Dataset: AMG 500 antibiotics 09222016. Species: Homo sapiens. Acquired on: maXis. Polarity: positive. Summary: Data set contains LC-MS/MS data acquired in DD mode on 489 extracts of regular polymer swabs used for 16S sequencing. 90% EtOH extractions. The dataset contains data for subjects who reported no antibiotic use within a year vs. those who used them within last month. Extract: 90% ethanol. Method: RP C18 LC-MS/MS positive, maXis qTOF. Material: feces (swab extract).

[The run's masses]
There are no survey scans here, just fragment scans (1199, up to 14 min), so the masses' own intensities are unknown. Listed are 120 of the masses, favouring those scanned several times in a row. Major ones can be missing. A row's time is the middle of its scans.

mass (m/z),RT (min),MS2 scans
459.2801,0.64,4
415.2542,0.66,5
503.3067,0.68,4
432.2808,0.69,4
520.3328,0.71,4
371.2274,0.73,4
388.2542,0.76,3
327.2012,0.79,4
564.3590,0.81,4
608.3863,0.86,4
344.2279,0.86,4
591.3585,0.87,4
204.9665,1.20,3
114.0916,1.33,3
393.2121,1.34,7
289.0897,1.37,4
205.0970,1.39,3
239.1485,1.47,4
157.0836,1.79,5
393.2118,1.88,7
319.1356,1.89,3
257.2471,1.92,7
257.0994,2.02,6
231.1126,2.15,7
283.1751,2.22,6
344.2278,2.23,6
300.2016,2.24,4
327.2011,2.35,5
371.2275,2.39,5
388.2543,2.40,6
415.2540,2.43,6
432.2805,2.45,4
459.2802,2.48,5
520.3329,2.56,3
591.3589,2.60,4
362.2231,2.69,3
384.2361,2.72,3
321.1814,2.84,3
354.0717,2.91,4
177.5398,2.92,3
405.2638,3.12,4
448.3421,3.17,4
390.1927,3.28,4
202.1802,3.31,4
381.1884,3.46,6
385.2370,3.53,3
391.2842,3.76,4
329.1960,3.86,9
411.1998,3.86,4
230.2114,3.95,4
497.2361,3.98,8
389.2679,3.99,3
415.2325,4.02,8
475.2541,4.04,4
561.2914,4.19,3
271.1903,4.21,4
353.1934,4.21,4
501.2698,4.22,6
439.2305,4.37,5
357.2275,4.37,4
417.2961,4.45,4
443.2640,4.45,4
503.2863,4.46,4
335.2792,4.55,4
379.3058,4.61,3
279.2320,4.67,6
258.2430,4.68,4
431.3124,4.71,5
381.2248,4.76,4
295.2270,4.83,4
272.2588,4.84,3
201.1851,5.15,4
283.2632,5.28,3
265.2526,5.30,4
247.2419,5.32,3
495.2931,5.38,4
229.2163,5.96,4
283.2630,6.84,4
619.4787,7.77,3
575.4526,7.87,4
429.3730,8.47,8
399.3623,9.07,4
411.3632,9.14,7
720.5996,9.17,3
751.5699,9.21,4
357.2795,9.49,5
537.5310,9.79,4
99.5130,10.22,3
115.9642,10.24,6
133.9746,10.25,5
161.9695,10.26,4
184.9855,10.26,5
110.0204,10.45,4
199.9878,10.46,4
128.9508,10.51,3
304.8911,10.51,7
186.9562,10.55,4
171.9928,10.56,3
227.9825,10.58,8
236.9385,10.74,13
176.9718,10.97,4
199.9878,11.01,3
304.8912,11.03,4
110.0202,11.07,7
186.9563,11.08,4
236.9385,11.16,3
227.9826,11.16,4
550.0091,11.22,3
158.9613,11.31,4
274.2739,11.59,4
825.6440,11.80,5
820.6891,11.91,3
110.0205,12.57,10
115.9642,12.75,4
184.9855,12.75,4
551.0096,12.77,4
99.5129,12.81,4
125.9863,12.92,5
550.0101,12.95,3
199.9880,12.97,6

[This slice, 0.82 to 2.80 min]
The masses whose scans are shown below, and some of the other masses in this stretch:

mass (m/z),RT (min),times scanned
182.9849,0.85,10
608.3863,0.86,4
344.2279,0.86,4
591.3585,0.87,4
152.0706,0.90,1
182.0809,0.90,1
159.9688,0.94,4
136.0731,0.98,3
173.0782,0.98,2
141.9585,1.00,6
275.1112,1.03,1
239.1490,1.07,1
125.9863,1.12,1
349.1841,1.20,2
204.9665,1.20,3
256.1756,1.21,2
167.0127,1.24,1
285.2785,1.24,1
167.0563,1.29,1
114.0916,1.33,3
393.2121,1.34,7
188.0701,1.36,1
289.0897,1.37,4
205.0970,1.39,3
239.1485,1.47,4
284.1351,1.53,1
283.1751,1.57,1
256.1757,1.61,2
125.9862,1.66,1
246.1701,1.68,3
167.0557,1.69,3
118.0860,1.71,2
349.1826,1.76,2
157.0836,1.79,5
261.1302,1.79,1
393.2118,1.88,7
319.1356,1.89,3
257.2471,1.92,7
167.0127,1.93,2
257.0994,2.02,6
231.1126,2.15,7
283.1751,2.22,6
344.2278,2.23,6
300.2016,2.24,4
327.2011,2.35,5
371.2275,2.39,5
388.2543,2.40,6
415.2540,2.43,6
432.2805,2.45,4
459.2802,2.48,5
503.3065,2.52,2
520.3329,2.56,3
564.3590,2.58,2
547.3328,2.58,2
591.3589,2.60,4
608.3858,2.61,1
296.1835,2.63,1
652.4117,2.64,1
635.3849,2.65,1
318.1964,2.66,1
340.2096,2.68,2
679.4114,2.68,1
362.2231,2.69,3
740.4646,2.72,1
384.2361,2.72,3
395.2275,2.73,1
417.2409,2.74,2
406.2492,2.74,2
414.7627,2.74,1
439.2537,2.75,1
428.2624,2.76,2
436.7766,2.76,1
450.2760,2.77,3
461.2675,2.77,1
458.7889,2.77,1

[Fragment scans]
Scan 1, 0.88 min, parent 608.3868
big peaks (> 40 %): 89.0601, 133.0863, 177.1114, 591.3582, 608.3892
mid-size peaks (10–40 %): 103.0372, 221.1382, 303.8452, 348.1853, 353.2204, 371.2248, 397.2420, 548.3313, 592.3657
Fragments with one fitting formula: 133.0863 C6H13O3+, 89.0601 C4H9O2+.

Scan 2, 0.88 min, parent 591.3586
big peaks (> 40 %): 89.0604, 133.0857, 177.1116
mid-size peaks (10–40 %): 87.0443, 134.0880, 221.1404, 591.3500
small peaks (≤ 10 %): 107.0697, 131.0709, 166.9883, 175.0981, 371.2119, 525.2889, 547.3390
Likely HO-PEG13-OH, OCCOCCOCCOCCOCCOCCOCCOCCOCCOCCOCCOCCOCCO (C26H54O14, [M+H]+). Class: Organooxygen compounds.
Structure candidates for C26H54O14 [M+H]+, most likely first: 0.89 HO-PEG13-OH, OCCOCCOCCOCCOCCOCCOCCOCCOCCOCCOCCOCCOCCO | 0.11 other
Peak assignments: 87.0443: C4H7O2+ | 89.0604: C4H9O2+ (piece *CCOCCO) | 107.0697: C4H11O3+ (piece *OCCOCCO) | 131.0709: C6H11O3+ | 133.0857: C6H13O3+ (piece *CCOCCOCCO) | 177.1116: C8H17O4+ (piece *CCOCCOCCOCCO) | 525.2889: C24H45O12+

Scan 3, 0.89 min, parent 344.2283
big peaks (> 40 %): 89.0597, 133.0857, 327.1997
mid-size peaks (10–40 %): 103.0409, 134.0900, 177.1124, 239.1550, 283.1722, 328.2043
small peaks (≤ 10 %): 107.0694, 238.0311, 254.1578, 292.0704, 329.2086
Ion formula C14H34NO8+; adduct and structure open. Class: Organooxygen compounds.
Peak assignments: 89.0597: C4H9O2+ | 107.0694: C4H11O3+ | 133.0857: C6H13O3+ | 177.1124: C8H17O4+

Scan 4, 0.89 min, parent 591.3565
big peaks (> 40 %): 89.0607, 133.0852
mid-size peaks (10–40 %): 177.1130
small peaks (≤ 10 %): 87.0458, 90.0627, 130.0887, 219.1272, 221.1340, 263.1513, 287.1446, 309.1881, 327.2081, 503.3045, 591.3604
Likely HO-PEG13-OH, OCCOCCOCCOCCOCCOCCOCCOCCOCCOCCOCCOCCOCCO (C26H54O14, [M+H]+). This scan alone may not settle the call.
Structure candidates for C26H54O14 [M+H]+, most likely first: 0.76 HO-PEG13-OH, OCCOCCOCCOCCOCCOCCOCCOCCOCCOCCOCCOCCOCCO | 0.24 other
Peak assignments: 133.0852: C6H13O3+ (piece *CCOCCOCCO) | 177.1130: C8H17O4+ (piece *CCOCCOCCOCCO) | 503.3045: C22H47O12+ (piece *OCCOCCOCCOCCOCCOCCOCCOCCOCCOCCOCCO) | 591.3604: C26H55O14+ precursor

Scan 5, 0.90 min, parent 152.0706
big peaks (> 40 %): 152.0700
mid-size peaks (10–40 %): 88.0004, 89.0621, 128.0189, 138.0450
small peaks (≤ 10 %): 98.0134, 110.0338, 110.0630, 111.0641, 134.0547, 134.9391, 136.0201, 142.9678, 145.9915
Tentative composition C8H10NO2+.

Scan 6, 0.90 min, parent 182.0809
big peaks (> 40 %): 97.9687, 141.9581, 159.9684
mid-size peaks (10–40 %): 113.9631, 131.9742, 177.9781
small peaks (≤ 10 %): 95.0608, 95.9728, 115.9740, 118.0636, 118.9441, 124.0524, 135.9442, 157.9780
Tentative composition C9H12NO3+. Some main peaks are unassigned, so the spectrum may be mixed.

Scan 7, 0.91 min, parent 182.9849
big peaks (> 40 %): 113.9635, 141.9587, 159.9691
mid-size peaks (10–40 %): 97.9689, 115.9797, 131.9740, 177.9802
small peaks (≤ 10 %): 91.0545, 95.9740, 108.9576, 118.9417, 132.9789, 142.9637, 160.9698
Likely inorganic or metal-containing ion.

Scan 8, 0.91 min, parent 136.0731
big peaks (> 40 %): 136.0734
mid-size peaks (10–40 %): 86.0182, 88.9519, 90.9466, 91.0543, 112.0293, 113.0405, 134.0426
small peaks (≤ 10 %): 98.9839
Ion formula C6H11NNaO+; adduct and structure open. This ion alone may not settle the call.

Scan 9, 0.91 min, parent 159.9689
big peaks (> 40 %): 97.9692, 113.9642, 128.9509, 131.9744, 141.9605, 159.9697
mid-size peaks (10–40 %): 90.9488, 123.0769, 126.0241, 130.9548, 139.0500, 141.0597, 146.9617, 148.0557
Likely inorganic or metal-containing ion.

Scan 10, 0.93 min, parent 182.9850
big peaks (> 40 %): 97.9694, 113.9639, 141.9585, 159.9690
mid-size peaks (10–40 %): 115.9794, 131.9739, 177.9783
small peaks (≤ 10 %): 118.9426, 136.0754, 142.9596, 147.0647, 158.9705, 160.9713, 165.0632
Likely inorganic or metal-containing ion.

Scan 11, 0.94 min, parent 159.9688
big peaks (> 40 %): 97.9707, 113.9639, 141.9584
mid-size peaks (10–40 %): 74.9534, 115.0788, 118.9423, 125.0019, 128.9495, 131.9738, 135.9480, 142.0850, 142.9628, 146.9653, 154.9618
Likely inorganic or metal-containing ion.

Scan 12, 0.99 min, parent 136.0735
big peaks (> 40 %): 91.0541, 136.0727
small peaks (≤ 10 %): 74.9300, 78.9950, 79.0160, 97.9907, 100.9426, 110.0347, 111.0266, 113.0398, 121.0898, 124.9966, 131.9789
No confident match or formula.

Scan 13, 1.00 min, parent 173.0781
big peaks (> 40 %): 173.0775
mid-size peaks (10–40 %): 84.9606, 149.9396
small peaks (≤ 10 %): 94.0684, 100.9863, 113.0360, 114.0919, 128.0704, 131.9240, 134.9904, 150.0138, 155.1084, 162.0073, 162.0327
Tentative composition C6H14NaO4+. The call may need more than this one scan.

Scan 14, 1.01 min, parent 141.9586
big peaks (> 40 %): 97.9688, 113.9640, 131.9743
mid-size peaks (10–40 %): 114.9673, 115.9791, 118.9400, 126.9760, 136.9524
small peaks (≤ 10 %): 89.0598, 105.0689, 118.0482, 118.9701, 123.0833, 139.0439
Likely inorganic or metal-containing ion.

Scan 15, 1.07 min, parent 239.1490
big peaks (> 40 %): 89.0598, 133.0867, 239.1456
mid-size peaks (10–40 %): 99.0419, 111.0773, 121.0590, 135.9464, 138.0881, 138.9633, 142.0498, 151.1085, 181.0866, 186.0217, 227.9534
Tentatively pentaethylene glycol, OCCOCCOCCOCCOCCO or a related isomer (C10H22O6, [M+H]+).
Structure candidates for C10H22O6 [M+H]+, most likely first: 0.45 pentaethylene glycol, OCCOCCOCCOCCOCCO | 0.55 other
Peak assignments: 89.0598: C4H9O2+ | 133.0867: C6H13O3+

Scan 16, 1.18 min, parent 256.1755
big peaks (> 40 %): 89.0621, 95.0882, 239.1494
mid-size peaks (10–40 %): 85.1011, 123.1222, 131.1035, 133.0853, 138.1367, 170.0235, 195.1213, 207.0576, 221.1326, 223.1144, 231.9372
Tentative composition C10H26NO6+. Some main peaks are unassigned, so the spectrum may be mixed.

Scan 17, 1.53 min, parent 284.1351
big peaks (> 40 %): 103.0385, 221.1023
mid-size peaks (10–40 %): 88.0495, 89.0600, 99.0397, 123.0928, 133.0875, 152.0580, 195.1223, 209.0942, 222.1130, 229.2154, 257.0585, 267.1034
Fragments with one fitting formula: 103.0385 C4H7O3+, 89.0600 C4H9O2+.

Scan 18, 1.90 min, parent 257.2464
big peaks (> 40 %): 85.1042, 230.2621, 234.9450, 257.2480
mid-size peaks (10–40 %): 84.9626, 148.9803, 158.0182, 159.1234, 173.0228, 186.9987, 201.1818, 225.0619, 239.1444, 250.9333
Tentative composition C16H33O2+. This scan alone may not settle the call. Some main peaks are unassigned, so the spectrum may be mixed.

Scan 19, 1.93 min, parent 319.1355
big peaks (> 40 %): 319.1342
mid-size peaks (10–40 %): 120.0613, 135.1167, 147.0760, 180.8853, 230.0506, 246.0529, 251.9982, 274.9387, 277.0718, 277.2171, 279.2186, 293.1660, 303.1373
Fragments with one fitting formula: 147.0760 C5H11N2O3+, 135.1167 C10H15+.

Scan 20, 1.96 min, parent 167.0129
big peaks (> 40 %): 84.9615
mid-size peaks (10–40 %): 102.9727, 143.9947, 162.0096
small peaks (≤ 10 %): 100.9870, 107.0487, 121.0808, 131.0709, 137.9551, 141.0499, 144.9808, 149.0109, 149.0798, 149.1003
Likely inorganic or metal-containing ion.

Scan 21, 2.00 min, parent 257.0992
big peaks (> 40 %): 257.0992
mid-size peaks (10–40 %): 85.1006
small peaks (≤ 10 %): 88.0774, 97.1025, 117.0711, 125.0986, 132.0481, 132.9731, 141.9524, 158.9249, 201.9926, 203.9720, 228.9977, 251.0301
Unknown.

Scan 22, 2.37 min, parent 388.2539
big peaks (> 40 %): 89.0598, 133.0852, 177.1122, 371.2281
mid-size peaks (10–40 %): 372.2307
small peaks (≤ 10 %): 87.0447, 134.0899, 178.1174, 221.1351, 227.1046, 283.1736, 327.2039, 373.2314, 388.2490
Likely Octaethylene glycol, OCCOCCOCCOCCOCCOCCOCCOCCO (C16H34O9, [M+NH4]+). Class: Organooxygen compounds.
Structure candidates for C16H34O9 [M+NH4]+, most likely first: 0.90 Octaethylene glycol, OCCOCCOCCOCCOCCOCCOCCOCCO | 0.10 other
Peak assignments: 87.0447: C4H7O2+ | 89.0598: C4H9O2+ (piece *CCOCCO) | 133.0852: C6H13O3+ (piece *CCOCCOCCO) | 177.1122: C8H17O4+ (piece *CCOCCOCCOCCO) | 371.2281: C16H35O9+ loss of NH3

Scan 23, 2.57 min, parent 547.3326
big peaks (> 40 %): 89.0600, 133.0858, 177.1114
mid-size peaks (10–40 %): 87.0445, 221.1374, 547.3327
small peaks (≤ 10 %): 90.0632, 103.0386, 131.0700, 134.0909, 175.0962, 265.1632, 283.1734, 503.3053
Likely dodecaethylene glycol, OCCOCCOCCOCCOCCOCCOCCOCCOCCOCCOCCOCCO (C24H50O13, [M+H]+). Class: Organooxygen compounds.
Structure candidates for C24H50O13 [M+H]+, most likely first: 0.70 dodecaethylene glycol, OCCOCCOCCOCCOCCOCCOCCOCCOCCOCCOCCOCCO | 0.30 other
Peak assignments: 87.0445: C4H7O2+ | 89.0600: C4H9O2+ (piece *CCOCCO) | 103.0386: C4H7O3+ | 131.0700: C6H11O3+ | 133.0858: C6H13O3+ (piece *CCOCCOCCO) | 175.0962: C8H15O4+ | 177.1114: C8H17O4+ (piece *CCOCCOCCOCCO) | 221.1374: C10H21O5+ (piece *CCOCCOCCOCCOCCO) | 547.3327: C24H51O13+ precursor

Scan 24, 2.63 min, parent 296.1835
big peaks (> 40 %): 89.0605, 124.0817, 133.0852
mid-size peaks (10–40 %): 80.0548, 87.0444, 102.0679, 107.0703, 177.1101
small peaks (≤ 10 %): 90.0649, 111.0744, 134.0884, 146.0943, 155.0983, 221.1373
Fragments with one fitting formula: 107.0703 C4H11O3+, 87.0444 C4H7O2+.

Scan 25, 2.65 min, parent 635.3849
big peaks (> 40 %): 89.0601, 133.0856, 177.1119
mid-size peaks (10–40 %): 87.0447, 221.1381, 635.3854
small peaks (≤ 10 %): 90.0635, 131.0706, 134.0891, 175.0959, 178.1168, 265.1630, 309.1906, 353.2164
Likely HO-PEG14-OH, OCCOCCOCCOCCOCCOCCOCCOCCOCCOCCOCCOCCOCCOCCO (C28H58O15, [M+H]+). Class: Organooxygen compounds.
Structure candidates for C28H58O15 [M+H]+, most likely first: 0.80 HO-PEG14-OH, OCCOCCOCCOCCOCCOCCOCCOCCOCCOCCOCCOCCOCCOCCO | 0.20 other
Peak assignments: 87.0447: C4H7O2+ | 89.0601: C4H9O2+ (piece *CCOCCO) | 131.0706: C6H11O3+ | 133.0856: C6H13O3+ (piece *CCOCCOCCO) | 175.0959: C8H15O4+ | 177.1119: C8H17O4+ (piece *CCOCCOCCOCCO) | 221.1381: C10H21O5+ (piece *CCOCCOCCOCCOCCO) | 635.3854: C28H59O15+ precursor

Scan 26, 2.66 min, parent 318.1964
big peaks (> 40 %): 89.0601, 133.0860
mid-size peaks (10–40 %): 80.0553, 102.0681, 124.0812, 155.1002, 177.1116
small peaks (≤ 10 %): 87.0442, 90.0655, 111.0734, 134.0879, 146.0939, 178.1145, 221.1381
Fragments with one fitting formula: 89.0601 C4H9O2+, 87.0442 C4H7O2+.

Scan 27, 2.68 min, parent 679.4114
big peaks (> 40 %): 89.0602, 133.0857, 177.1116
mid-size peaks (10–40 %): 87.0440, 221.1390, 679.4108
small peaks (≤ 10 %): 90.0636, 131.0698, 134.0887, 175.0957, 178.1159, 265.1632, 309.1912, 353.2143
Tentatively HO-PEG15-OH, OCCOCCOCCOCCOCCOCCOCCOCCOCCOCCOCCOCCOCCOCCOCCO (C30H62O16, [M+H]+). Class: Organooxygen compounds.
Structure candidates for C30H62O16 [M+H]+, most likely first: 0.69 HO-PEG15-OH, OCCOCCOCCOCCOCCOCCOCCOCCOCCOCCOCCOCCOCCOCCOCCO | 0.31 other
Peak assignments: 87.0440: C4H7O2+ | 89.0602: C4H9O2+ | 131.0698: C6H11O3+ | 133.0857: C6H13O3+ | 175.0957: C8H15O4+ | 177.1116: C8H17O4+ | 221.1390: C10H21O5+ | 309.1912: C14H29O7+ | 679.4108: C30H63O16+ precursor

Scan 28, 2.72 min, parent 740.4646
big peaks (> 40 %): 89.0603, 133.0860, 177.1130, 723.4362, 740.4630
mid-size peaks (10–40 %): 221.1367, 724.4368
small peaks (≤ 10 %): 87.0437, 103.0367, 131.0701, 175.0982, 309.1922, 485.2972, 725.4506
Tentatively HO-PEG16-OH, OCCOCCOCCOCCOCCOCCOCCOCCOCCOCCOCCOCCOCCOCCOCCOCCO (C32H66O17, [M+NH4]+). Class: Organooxygen compounds.
Structure candidates for C32H66O17 [M+NH4]+, most likely first: 0.67 HO-PEG16-OH, OCCOCCOCCOCCOCCOCCOCCOCCOCCOCCOCCOCCOCCOCCOCCOCCO | 0.33 other
Peak assignments: 87.0437: C4H7O2+ | 89.0603: C4H9O2+ | 131.0701: C6H11O3+ | 133.0860: C6H13O3+ | 175.0982: C11H13NO+• | 177.1130: C8H17O4+ | 723.4362: C32H67O17+ loss of NH3 | 740.4630: C32H70NO17+ precursor

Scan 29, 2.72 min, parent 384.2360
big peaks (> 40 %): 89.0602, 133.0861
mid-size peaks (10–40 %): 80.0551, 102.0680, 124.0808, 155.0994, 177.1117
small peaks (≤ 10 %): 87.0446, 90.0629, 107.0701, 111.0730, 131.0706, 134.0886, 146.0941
Fragments with one fitting formula: 133.0861 C6H13O3+, 107.0701 C4H11O3+, 89.0602 C4H9O2+, 87.0446 C4H7O2+.

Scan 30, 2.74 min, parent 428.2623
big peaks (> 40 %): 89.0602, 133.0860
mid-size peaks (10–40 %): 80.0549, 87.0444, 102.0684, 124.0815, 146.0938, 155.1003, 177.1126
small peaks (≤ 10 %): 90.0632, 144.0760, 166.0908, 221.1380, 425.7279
Tentative composition C22H38NO7+. This scan alone may not settle the call.
Peak assignments: 87.0444: C4H7O2+ | 89.0602: C4H9O2+ | 133.0860: C6H13O3+ | 177.1126: C8H17O4+ | 221.1380: C10H21O5+

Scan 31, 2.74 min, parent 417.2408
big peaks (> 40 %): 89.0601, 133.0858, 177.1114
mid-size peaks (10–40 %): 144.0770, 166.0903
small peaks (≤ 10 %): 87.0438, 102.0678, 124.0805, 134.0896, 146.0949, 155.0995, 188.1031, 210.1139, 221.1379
Probably not a sample metabolite as such: magnesium adduct ion, MgC13H37N4O9+.

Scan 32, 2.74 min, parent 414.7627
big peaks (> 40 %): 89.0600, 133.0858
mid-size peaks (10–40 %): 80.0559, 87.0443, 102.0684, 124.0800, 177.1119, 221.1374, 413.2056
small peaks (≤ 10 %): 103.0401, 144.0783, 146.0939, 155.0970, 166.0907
Fragments with one fitting formula: 133.0858 C6H13O3+, 89.0600 C4H9O2+, 87.0443 C4H7O2+.

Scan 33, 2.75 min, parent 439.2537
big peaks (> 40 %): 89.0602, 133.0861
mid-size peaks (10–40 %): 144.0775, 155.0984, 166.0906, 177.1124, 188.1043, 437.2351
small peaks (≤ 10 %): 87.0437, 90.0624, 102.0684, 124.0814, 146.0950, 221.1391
Ranked ion formulas (unconfirmed): C20H39O10+ 0.59. The first would be C20H38O10 as [M+H]+. Under C20H39O10+: assigned product ions: 221.1391 C10H21O5+, 177.1124 C8H17O4+, 133.0861 C6H13O3+, 89.0602 C4H9O2+, 87.0437 C4H7O2+.

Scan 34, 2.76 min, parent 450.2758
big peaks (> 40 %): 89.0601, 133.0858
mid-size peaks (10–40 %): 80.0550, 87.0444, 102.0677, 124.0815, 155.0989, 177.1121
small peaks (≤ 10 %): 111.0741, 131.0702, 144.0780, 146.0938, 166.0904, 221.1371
Fragments with one fitting formula: 133.0858 C6H13O3+, 131.0702 C6H11O3+, 89.0601 C4H9O2+, 87.0444 C4H7O2+.

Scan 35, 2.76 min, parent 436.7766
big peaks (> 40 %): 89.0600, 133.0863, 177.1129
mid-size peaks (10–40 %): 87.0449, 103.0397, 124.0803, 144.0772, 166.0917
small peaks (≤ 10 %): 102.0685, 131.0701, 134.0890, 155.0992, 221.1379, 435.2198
Fragments with one fitting formula: 144.0772 C5H10N3O2+, 133.0863 C6H13O3+, 131.0701 C6H11O3+, 89.0600 C4H9O2+.

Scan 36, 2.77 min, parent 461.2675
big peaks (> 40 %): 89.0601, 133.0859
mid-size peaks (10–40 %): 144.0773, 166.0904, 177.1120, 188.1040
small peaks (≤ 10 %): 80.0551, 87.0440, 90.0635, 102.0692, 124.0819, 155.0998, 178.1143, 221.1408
Fragments with one fitting formula: 133.0859 C6H13O3+, 89.0601 C4H9O2+, 87.0440 C4H7O2+.

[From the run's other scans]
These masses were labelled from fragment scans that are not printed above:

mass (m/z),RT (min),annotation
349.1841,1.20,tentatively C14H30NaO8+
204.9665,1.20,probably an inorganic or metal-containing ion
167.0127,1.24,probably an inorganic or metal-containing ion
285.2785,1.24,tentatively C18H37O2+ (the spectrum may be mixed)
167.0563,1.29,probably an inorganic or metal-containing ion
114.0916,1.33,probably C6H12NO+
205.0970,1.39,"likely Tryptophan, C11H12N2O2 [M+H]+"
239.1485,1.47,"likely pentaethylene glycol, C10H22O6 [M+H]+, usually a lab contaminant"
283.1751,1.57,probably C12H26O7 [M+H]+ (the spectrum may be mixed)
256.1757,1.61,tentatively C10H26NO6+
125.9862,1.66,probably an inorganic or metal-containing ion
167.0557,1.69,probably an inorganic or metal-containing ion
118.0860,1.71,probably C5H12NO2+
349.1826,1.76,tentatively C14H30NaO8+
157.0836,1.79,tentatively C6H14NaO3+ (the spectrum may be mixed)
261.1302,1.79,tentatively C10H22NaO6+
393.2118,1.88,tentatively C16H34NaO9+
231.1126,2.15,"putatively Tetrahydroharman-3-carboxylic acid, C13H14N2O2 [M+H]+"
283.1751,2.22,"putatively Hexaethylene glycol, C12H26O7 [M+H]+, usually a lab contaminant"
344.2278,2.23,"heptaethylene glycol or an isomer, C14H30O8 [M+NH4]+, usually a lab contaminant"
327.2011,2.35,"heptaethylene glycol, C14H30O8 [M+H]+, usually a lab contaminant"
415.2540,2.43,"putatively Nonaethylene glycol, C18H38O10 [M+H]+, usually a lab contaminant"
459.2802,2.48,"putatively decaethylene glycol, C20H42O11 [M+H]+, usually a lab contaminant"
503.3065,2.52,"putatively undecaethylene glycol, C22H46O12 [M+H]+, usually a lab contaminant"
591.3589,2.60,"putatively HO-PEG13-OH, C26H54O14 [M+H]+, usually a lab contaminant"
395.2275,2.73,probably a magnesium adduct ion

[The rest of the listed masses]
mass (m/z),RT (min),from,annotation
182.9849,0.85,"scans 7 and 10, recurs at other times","probably an inorganic or metal-containing ion (perhaps background, or a peak's tail)"
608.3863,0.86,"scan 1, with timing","probably [M+NH4]+ of the molecule that gives 591.3585 (likely HO-PEG13-OH), usually a lab contaminant"
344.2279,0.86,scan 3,C14H34NO8+
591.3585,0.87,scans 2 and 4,"likely HO-PEG13-OH, C26H54O14 [M+H]+, usually a lab contaminant"
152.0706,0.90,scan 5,tentatively C8H10NO2+
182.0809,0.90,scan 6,tentatively C9H12NO3+ (the spectrum may be mixed)
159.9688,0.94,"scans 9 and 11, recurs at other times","probably an inorganic or metal-containing ion (perhaps background, or a peak's tail)"
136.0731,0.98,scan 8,probably C6H11NNaO+
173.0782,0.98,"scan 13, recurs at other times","tentatively C6H14NaO4+ (perhaps background, or a peak's tail)"
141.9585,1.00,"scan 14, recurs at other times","probably an inorganic or metal-containing ion (perhaps background, or a peak's tail)"
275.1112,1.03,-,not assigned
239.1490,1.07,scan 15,"tentatively pentaethylene glycol or an isomer, C10H22O6 [M+H]+, usually a lab contaminant"
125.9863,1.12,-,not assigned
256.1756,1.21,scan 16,tentatively C10H26NO6+ (the spectrum may be mixed)
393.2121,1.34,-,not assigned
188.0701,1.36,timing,probably [M+H-NH3]+ of the molecule that gives 205.0970 (likely Tryptophan)
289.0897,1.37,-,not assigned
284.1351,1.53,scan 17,not assigned
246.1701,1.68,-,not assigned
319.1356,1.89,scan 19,not assigned
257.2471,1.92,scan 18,tentatively C16H33O2+ (the spectrum may be mixed)
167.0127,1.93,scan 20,probably an inorganic or metal-containing ion
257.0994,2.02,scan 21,not assigned
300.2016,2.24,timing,"probably [M+NH4]+ of the molecule that gives 283.1751 (putatively Hexaethylene glycol), usually a lab contaminant"
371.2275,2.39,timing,"probably [M+H]+ of the molecule that gives 388.2543 (likely Octaethylene glycol), usually a lab contaminant"
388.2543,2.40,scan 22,"likely Octaethylene glycol, C16H34O9 [M+NH4]+, usually a lab contaminant"
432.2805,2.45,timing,"probably [M+NH4]+ of the molecule that gives 415.2540 (putatively Nonaethylene glycol), usually a lab contaminant"
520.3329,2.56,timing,"probably [M+NH4]+ of the molecule that gives 503.3065 (putatively undecaethylene glycol), usually a lab contaminant"
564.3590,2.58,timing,"probably [M+NH4]+ of the molecule that gives 547.3328 (likely dodecaethylene glycol), usually a lab contaminant"
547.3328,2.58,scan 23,"likely dodecaethylene glycol, C24H50O13 [M+H]+, usually a lab contaminant"
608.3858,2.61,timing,"probably [M+NH4]+ of the molecule that gives 591.3589 (putatively HO-PEG13-OH), usually a lab contaminant"
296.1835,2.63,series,"likely a PEG-type polymer or detergent, in a series 44.026 Da apart in neutral mass"
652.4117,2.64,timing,"probably [M+NH4]+ of the molecule that gives 635.3849 (likely HO-PEG14-OH), usually a lab contaminant"
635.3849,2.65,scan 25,"likely HO-PEG14-OH, C28H58O15 [M+H]+, usually a lab contaminant"
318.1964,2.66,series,"likely a PEG-type polymer or detergent, in a series 44.026 Da apart in neutral mass"
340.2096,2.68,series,"likely a PEG-type polymer or detergent, in a series 44.026 Da apart in neutral mass"
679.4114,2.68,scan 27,"tentatively HO-PEG15-OH, C30H62O16 [M+H]+, usually a lab contaminant"
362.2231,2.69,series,"likely a PEG-type polymer or detergent, in a series 44.026 Da apart in neutral mass"
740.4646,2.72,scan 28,"tentatively HO-PEG16-OH, C32H66O17 [M+NH4]+, usually a lab contaminant"
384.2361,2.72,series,"likely a PEG-type polymer or detergent, in a series 44.026 Da apart in neutral mass"
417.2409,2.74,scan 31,probably a magnesium adduct ion
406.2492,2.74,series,"likely a PEG-type polymer or detergent, in a series 44.026 Da apart in neutral mass"
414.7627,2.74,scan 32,not assigned
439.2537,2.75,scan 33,not assigned
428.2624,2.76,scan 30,"tentatively C22H38NO7+, in a PEG-type series, so probably a contaminant"
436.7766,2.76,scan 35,not assigned
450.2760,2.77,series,"likely a PEG-type polymer or detergent, in a series 44.026 Da apart in neutral mass"
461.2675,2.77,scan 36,not assigned
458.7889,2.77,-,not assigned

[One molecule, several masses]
- At 0.87 min, 2 masses probably come from one molecule, likely HO-PEG13-OH (C26H54O14), usually a lab contaminant: 591.3585 [M+H]+ and 608.3863 [M+NH4]+.
- At 1.39 min, 2 masses probably come from one molecule, likely Tryptophan (C11H12N2O2): 205.0970 [M+H]+ and 188.0701 [M+H-NH3]+.
- At 2.22 min, 2 masses probably come from one molecule, putatively Hexaethylene glycol (C12H26O7), usually a lab contaminant: 283.1751 [M+H]+ and 300.2016 [M+NH4]+.
- At 2.40 min, 2 masses probably come from one molecule, likely Octaethylene glycol (C16H34O9), usually a lab contaminant: 388.2543 [M+NH4]+ and 371.2275 [M+H]+.
- At 2.43 min, 2 masses probably come from one molecule, putatively Nonaethylene glycol (C18H38O10), usually a lab contaminant: 415.2540 [M+H]+ and 432.2805 [M+NH4]+.
- At 2.52 min, 2 masses probably come from one molecule, putatively undecaethylene glycol (C22H46O12), usually a lab contaminant: 503.3065 [M+H]+ and 520.3329 [M+NH4]+.
- At 2.58 min, 2 masses probably come from one molecule, likely dodecaethylene glycol (C24H50O13), usually a lab contaminant: 547.3328 [M+H]+ and 564.3590 [M+NH4]+.
- At 2.60 min, 2 masses probably come from one molecule, putatively HO-PEG13-OH (C26H54O14), usually a lab contaminant: 591.3589 [M+H]+ and 608.3858 [M+NH4]+.
- At 2.65 min, 2 masses probably come from one molecule, likely HO-PEG14-OH (C28H58O15), usually a lab contaminant: 635.3849 [M+H]+ and 652.4117 [M+NH4]+.